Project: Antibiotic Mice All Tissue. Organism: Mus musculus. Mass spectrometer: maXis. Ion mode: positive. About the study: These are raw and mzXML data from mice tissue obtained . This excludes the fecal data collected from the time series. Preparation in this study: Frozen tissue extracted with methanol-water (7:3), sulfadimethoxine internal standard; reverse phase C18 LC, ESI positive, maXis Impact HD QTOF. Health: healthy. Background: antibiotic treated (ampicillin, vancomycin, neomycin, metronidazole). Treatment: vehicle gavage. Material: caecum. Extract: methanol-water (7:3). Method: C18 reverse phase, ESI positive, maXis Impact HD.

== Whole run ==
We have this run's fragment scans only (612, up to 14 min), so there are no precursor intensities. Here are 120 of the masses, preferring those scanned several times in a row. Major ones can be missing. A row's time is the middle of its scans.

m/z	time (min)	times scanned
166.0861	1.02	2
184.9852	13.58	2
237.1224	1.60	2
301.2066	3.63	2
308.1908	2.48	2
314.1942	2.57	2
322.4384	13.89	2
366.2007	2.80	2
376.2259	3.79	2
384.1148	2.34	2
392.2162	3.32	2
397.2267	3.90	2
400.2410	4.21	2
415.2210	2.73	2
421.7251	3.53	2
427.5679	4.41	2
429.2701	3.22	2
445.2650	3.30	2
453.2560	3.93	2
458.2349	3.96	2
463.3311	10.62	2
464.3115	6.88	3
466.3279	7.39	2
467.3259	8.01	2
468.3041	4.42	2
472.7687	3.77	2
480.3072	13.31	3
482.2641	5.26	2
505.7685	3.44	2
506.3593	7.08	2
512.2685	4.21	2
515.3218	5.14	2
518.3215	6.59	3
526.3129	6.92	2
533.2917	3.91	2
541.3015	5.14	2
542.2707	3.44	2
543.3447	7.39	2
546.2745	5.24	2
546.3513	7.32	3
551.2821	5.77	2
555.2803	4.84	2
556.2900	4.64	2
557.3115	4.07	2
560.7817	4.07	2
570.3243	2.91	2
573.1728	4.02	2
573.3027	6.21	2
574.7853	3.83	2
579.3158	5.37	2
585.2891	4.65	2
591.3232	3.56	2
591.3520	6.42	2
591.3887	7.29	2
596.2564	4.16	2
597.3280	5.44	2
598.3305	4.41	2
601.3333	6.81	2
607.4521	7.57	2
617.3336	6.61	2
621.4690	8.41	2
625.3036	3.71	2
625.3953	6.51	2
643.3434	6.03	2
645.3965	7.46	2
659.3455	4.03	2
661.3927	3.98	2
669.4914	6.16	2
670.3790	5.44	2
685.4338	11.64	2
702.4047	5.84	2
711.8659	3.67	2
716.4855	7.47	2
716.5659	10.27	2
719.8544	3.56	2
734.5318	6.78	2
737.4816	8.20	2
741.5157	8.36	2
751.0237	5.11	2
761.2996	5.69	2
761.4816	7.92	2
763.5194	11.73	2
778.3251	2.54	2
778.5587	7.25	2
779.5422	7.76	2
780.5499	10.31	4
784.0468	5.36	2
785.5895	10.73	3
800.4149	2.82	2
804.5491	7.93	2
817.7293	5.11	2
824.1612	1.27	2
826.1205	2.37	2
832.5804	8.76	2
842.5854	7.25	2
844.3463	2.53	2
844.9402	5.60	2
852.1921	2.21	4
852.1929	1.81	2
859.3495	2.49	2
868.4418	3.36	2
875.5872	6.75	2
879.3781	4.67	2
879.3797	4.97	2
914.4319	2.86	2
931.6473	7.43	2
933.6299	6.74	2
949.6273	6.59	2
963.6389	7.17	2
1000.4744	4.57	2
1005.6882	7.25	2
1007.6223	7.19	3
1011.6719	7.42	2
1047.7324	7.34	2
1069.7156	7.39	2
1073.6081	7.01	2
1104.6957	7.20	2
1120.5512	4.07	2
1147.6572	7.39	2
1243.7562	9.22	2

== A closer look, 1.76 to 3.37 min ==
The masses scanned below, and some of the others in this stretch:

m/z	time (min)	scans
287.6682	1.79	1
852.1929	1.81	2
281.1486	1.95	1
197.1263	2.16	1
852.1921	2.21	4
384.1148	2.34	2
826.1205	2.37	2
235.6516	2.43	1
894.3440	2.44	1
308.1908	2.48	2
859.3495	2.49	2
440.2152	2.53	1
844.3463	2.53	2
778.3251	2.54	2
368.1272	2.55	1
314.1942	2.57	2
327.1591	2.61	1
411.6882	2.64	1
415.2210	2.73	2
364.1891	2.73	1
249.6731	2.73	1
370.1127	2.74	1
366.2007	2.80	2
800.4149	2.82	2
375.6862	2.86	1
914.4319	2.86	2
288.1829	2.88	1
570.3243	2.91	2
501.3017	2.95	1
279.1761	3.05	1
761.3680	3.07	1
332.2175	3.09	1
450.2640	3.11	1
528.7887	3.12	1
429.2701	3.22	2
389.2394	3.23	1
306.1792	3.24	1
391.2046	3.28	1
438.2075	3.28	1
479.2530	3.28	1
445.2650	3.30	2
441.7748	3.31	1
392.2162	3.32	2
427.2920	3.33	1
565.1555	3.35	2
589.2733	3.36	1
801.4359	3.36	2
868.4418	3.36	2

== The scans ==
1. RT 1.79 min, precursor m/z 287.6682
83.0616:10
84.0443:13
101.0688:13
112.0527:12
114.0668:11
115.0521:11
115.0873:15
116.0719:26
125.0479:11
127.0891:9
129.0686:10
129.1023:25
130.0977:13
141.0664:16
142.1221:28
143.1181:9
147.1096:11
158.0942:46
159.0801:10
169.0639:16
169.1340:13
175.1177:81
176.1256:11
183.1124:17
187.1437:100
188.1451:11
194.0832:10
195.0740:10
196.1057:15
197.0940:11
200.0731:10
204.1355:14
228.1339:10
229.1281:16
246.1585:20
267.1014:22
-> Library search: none. No formula scored well. By mass alone: 84.0443 C4H6NO+, 83.0616 C4H7N2+.

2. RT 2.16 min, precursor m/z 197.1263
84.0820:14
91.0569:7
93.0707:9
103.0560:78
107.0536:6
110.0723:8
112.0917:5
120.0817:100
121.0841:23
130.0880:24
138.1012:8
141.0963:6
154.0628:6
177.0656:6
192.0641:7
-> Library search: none. No formula scored well. By mass alone: 84.0820 C5H10N+.

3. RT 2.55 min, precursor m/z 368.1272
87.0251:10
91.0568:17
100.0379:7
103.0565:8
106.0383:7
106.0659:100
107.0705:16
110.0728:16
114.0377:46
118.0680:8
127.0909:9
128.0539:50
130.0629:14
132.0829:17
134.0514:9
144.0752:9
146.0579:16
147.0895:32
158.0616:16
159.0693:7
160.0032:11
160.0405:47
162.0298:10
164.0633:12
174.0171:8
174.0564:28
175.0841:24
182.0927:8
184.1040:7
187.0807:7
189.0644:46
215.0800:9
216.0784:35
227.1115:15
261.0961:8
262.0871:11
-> C16H22N3O5S+; most likely C16H21N3O5S as [M+H]+. No structure assigned. (p = 0.80).
Peak assignments: 87.0251 C4H7S+; 91.0568 C4H11S+; 103.0565 C5H11S+; 106.0659 C7H8N+; 114.0377 C5H8NS+; 118.0680 C5H12NS+; 128.0539 C6H10NS+; 160.0405 C9H6NO2+; 162.0298 C7H4N3O2+; 164.0633 C13H8+•; 182.0927 C8H12N3O2+; 189.0644 C10H9N2O2+; 215.0800 C12H11N2O2+; 227.1115 C12H19O2S+; 261.0961 C15H17O2S+
Candidates for C16H21N3O5S [M+H]+, with the chance of each: CC1(C)SC(C(NC(=O)C(N)c2ccccc2)C(=O)O)NC1C(=O)O (0.47); not listed (0.53)

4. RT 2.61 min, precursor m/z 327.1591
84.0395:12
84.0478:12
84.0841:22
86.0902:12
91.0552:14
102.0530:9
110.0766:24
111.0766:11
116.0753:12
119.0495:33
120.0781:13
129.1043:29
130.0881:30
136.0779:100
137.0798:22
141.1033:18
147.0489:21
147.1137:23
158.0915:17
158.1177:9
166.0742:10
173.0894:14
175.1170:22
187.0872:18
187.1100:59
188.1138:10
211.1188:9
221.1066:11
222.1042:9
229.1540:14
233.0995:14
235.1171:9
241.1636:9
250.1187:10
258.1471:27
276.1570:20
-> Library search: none. No formula scored well. By mass alone: 141.1033 C7H13N2O+, 91.0552 C7H7+.

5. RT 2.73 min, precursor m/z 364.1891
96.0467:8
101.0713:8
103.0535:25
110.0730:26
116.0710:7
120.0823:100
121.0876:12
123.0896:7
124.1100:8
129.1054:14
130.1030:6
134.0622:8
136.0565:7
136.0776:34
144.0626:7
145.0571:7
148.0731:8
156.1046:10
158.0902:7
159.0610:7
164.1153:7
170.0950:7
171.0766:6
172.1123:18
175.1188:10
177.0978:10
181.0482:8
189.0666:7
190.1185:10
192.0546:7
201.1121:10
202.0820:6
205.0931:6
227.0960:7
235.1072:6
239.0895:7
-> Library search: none. No formula scored well. By mass alone: 172.1123 C12H14N+, 116.0710 C5H10NO2+, 101.0713 C4H9N2O+.

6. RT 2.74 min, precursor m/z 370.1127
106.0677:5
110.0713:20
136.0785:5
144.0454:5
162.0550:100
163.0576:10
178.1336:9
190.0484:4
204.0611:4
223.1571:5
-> Best ion formula, uncertain: C16H20NO9+. (p = 0.52).
Peak assignments: 144.0454 C9H6NO+; 162.0550 C9H8NO2+

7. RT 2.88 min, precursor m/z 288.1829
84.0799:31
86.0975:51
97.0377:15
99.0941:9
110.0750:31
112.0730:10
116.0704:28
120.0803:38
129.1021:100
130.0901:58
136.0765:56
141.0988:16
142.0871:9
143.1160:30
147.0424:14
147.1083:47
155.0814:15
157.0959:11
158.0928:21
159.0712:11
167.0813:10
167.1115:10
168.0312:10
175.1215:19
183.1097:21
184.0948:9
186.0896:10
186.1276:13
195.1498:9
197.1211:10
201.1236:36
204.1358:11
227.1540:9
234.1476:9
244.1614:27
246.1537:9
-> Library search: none. No formula scored well. By mass alone: 142.0871 C7H12NO2+, 86.0975 C5H12N+, 84.0799 C5H10N+.

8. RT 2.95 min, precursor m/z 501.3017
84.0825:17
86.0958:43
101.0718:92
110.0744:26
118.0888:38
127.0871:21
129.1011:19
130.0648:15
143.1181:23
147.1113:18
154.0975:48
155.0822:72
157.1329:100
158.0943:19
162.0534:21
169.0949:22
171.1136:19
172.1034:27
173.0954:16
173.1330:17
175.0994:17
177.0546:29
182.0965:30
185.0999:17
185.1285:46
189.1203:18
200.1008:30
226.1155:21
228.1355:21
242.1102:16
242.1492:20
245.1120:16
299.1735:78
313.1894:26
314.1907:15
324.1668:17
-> Best ion formula, uncertain: C22H41N6O7+. This spectrum alone may not be enough to confirm it. (p = 0.60).
Peak assignments: 86.0958 C5H12N+; 101.0718 C4H9N2O+; 127.0871 C6H11N2O+; 130.0648 C9H8N+; 143.1181 C7H15N2O+; 154.0975 C7H12N3O+; 155.0822 C7H11N2O2+; 157.1329 C8H17N2O+; 169.0949 C6H11N5O+•; 171.1136 C8H15N2O2+; 173.0954 C12H13O+; 173.1330 C13H17+; 175.0994 C11H13NO+•; 177.0546 C10H9O3+; 182.0965 C13H12N+; 185.1285 C9H17N2O2+; 200.1008 C6H12N6O2+•; 226.1155 C5H16N5O5+; 242.1102 C5H16N5O6+; 242.1492 C11H20N3O3+; 324.1668 C14H22N5O4+

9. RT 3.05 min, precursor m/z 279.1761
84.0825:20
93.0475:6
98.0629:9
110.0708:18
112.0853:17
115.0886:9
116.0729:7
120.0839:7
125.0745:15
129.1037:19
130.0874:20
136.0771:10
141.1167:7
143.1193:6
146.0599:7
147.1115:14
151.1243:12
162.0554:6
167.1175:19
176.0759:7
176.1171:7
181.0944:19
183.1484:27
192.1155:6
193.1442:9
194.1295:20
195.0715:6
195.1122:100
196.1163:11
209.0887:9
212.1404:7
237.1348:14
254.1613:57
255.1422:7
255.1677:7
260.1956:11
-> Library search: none. No formula scored well. By mass alone: 130.0874 C6H12NO2+.

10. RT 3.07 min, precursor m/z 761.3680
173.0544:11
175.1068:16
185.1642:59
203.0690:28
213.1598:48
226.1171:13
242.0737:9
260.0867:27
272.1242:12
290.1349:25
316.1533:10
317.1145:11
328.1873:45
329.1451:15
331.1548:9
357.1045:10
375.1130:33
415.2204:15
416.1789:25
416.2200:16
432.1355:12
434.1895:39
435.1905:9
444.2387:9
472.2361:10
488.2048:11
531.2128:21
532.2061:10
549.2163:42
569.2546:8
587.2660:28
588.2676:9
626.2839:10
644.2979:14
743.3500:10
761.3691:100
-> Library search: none. No formula scored well. By mass alone: 173.0544 C6H9N2O4+.

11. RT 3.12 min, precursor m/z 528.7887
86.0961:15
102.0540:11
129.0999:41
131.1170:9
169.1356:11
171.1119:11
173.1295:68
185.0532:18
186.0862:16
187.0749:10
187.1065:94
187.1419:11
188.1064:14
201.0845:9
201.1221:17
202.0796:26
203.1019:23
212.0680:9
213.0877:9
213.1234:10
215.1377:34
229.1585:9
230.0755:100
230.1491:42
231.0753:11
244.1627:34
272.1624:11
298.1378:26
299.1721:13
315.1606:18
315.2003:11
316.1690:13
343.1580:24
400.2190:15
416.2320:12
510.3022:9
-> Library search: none. No formula scored well. By mass alone: 102.0540 C4H8NO2+, 86.0961 C5H12N+.

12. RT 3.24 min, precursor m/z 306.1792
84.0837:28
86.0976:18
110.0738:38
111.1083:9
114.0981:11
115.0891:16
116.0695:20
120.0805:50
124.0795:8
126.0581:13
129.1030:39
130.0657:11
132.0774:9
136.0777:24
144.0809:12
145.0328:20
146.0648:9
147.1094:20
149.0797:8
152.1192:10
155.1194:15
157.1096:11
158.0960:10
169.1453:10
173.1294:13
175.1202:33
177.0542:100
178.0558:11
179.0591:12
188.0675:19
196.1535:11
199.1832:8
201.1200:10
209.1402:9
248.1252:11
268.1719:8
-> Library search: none. No formula scored well. By mass alone: 158.0960 C11H12N+, 144.0809 C10H10N+, 129.1030 C6H13N2O+, 116.0695 C5H10NO2+, 86.0976 C5H12N+.

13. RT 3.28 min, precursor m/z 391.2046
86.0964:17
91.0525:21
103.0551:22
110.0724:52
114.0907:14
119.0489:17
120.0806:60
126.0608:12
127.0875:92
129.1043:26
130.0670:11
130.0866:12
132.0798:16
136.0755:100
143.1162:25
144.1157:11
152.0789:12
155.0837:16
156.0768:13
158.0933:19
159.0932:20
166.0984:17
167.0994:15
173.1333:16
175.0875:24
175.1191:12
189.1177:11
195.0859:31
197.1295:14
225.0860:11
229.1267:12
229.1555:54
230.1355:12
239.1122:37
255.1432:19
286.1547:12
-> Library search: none. No formula scored well. By mass alone: 173.1333 C13H17+, 127.0875 C6H11N2O+, 103.0551 C8H7+, 86.0964 C5H12N+.

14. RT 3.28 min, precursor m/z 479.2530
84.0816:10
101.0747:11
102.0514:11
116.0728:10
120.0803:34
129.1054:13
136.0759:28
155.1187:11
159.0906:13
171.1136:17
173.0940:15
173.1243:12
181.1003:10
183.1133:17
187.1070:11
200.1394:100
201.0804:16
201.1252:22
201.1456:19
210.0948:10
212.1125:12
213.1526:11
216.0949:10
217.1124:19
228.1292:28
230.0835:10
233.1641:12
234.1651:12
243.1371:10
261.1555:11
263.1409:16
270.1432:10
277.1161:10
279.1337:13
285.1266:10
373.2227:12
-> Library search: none. No formula scored well. By mass alone: 155.1187 C8H15N2O+, 84.0816 C5H10N+.

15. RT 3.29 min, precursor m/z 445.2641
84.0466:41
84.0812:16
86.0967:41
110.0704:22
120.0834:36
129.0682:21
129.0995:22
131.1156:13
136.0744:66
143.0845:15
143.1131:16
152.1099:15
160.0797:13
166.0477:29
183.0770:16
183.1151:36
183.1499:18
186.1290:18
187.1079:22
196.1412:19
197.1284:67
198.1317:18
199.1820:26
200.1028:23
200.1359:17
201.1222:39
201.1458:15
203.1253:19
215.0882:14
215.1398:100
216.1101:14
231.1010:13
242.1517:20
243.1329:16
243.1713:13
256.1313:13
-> C20H37N4O7+; most likely C20H36N4O7 as [M+H]+. No structure assigned. This scan alone may not settle the call. (p = 0.78).
Peak assignments: 84.0812 C5H10N+; 86.0967 C5H12N+; 110.0704 C5H8N3+; 136.0744 C6H8N4+•; 143.0845 C11H11+; 183.0770 C8H11N2O3+; 183.1499 C10H19N2O+; 186.1290 C13H16N+; 187.1079 C8H15N2O3+; 197.1284 C10H17N2O2+; 199.1820 C11H23N2O+; 200.1028 C8H14N3O3+; 201.1222 C9H17N2O3+; 215.0882 C5H15N2O7+; 215.1398 C10H19N2O3+; 231.1010 C14H15O3+; 243.1329 C11H19N2O4+; 243.1713 C12H23N2O3+

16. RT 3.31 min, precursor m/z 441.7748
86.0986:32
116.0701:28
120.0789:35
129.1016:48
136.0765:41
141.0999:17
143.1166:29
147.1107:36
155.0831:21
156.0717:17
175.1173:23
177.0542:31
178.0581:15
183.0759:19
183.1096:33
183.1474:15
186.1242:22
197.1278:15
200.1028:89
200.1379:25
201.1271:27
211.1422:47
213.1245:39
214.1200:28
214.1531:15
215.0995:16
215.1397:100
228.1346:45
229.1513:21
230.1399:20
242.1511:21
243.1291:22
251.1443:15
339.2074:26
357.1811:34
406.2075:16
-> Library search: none. No formula scored well. By mass alone: 136.0765 C8H10NO+, 116.0701 C5H10NO2+.

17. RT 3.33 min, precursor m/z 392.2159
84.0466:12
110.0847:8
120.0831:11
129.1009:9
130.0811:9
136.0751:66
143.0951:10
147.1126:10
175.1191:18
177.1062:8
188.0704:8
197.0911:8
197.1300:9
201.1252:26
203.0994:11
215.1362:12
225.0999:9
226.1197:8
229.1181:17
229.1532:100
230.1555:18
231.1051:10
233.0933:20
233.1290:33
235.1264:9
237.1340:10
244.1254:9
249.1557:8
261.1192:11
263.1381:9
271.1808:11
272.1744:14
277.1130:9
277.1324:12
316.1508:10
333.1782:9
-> C20H30N3O5+; most likely C20H29N3O5 as [M+H]+. No structure assigned. This scan alone may not settle the call. (p = 0.77).
Peak assignments: 136.0751 C8H10NO+; 147.1126 C6H15N2O2+; 188.0704 C11H10NO2+; 197.0911 C9H13N2O3+; 197.1300 C10H17N2O2+; 201.1252 C12H15N3+•; 226.1197 C10H16N3O3+; 229.1181 C10H17N2O4+; 229.1532 C11H21N2O3+; 233.0933 C12H13N2O3+; 233.1290 C13H17N2O2+; 263.1381 C14H19N2O3+; 271.1808 C17H23N2O+; 272.1744 C16H22N3O+; 277.1324 C18H17N2O+

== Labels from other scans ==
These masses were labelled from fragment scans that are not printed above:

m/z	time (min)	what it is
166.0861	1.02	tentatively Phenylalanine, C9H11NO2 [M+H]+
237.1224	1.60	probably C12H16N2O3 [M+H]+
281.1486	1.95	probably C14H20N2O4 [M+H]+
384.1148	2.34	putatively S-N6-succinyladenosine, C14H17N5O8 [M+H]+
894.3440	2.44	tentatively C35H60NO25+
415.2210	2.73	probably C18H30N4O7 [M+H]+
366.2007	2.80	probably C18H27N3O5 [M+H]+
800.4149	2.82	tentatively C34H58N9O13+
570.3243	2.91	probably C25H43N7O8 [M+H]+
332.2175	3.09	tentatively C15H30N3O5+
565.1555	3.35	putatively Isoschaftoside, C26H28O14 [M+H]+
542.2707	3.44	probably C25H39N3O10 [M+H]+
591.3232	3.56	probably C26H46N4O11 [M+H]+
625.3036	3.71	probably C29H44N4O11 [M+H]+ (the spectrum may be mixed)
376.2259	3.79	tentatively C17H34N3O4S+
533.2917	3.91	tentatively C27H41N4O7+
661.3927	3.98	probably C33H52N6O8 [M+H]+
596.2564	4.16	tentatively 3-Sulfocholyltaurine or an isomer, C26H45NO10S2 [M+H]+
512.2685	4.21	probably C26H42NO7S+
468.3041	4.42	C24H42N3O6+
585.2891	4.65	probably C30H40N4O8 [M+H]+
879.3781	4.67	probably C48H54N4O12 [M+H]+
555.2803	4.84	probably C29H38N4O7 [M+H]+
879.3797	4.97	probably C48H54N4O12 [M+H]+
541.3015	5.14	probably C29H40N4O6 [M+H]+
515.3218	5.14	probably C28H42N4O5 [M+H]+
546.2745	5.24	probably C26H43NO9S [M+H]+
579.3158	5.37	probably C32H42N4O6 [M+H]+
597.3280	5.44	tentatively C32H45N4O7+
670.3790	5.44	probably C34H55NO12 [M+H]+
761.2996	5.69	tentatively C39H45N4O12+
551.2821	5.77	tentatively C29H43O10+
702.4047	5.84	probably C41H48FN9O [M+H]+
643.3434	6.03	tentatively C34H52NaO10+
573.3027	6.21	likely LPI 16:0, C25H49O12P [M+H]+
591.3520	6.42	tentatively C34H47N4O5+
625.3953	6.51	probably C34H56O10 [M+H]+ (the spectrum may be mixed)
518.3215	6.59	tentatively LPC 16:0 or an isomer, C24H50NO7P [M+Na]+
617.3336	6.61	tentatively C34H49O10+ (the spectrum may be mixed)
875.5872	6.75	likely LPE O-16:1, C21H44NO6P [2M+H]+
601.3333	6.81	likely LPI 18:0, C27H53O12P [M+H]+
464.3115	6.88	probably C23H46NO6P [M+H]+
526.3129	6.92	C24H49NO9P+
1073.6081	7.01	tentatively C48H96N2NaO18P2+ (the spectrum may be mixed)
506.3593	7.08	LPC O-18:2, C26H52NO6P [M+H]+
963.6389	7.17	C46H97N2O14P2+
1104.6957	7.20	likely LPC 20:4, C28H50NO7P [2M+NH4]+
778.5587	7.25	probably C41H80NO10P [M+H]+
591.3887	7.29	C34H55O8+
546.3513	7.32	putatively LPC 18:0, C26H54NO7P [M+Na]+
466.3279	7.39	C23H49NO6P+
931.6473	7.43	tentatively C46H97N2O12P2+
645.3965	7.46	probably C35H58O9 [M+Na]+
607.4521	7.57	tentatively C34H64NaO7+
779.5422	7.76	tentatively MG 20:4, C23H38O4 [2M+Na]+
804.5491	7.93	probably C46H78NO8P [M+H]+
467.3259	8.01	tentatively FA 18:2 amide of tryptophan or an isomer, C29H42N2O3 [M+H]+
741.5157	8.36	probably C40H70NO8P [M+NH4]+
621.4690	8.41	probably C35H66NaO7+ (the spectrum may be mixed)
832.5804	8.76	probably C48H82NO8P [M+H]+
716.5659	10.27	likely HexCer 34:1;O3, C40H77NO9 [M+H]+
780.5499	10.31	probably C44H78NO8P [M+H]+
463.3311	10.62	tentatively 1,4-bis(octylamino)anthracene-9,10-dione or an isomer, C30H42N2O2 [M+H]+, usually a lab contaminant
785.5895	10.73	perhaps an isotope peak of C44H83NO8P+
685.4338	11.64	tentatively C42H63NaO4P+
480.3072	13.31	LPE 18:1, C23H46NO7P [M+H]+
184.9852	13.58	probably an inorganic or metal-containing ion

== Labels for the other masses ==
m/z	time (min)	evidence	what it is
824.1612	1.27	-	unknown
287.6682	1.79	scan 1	unknown
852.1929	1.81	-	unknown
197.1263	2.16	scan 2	unknown
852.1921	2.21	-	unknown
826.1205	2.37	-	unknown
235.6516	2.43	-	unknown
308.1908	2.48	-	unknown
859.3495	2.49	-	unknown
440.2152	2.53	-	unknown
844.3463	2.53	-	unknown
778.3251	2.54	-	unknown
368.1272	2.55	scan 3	probably C16H21N3O5S [M+H]+
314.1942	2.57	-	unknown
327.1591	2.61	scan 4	unknown
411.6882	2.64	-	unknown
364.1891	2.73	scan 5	unknown
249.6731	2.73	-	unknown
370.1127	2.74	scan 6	tentatively C16H20NO9+
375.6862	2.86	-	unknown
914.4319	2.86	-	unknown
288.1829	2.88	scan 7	unknown
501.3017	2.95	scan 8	tentatively C22H41N6O7+
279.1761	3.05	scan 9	unknown
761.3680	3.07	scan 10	unknown
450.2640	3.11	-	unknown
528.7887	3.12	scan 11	unknown
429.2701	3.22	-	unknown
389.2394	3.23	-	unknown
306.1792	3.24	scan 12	unknown
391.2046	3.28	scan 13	unknown
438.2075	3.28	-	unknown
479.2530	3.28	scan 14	unknown
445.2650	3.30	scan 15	probably C20H36N4O7 [M+H]+
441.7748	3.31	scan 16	unknown
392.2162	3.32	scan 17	probably C20H29N3O5 [M+H]+
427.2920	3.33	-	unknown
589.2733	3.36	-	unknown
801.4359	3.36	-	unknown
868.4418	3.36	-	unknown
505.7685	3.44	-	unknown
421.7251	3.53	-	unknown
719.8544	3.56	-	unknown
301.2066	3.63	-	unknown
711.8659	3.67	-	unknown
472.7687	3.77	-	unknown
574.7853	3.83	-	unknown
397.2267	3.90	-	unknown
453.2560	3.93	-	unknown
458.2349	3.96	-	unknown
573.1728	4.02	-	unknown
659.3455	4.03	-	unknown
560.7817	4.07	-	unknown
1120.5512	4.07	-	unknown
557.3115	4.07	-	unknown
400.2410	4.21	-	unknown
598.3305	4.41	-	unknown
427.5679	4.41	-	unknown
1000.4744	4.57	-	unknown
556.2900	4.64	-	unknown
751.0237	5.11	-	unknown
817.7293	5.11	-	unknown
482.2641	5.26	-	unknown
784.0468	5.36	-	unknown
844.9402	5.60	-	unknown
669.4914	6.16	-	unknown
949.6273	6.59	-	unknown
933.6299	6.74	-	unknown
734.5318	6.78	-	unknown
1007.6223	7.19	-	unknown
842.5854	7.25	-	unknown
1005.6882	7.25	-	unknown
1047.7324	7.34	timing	probably [2M+H]+ of the molecule that gives 546.3513 (putatively LPC 18:0)
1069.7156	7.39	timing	probably [2M+Na]+ of the molecule that gives 546.3513 (putatively LPC 18:0)
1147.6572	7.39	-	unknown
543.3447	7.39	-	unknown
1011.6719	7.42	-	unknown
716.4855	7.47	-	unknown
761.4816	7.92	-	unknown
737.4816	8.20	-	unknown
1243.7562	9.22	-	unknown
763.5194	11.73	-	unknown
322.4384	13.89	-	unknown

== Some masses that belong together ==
- At 7.32 min, 3 masses probably come from one molecule, putatively LPC 18:0 (C26H54NO7P): 546.3513 [M+Na]+, 1047.7324 [2M+H]+ and 1069.7156 [2M+Na]+.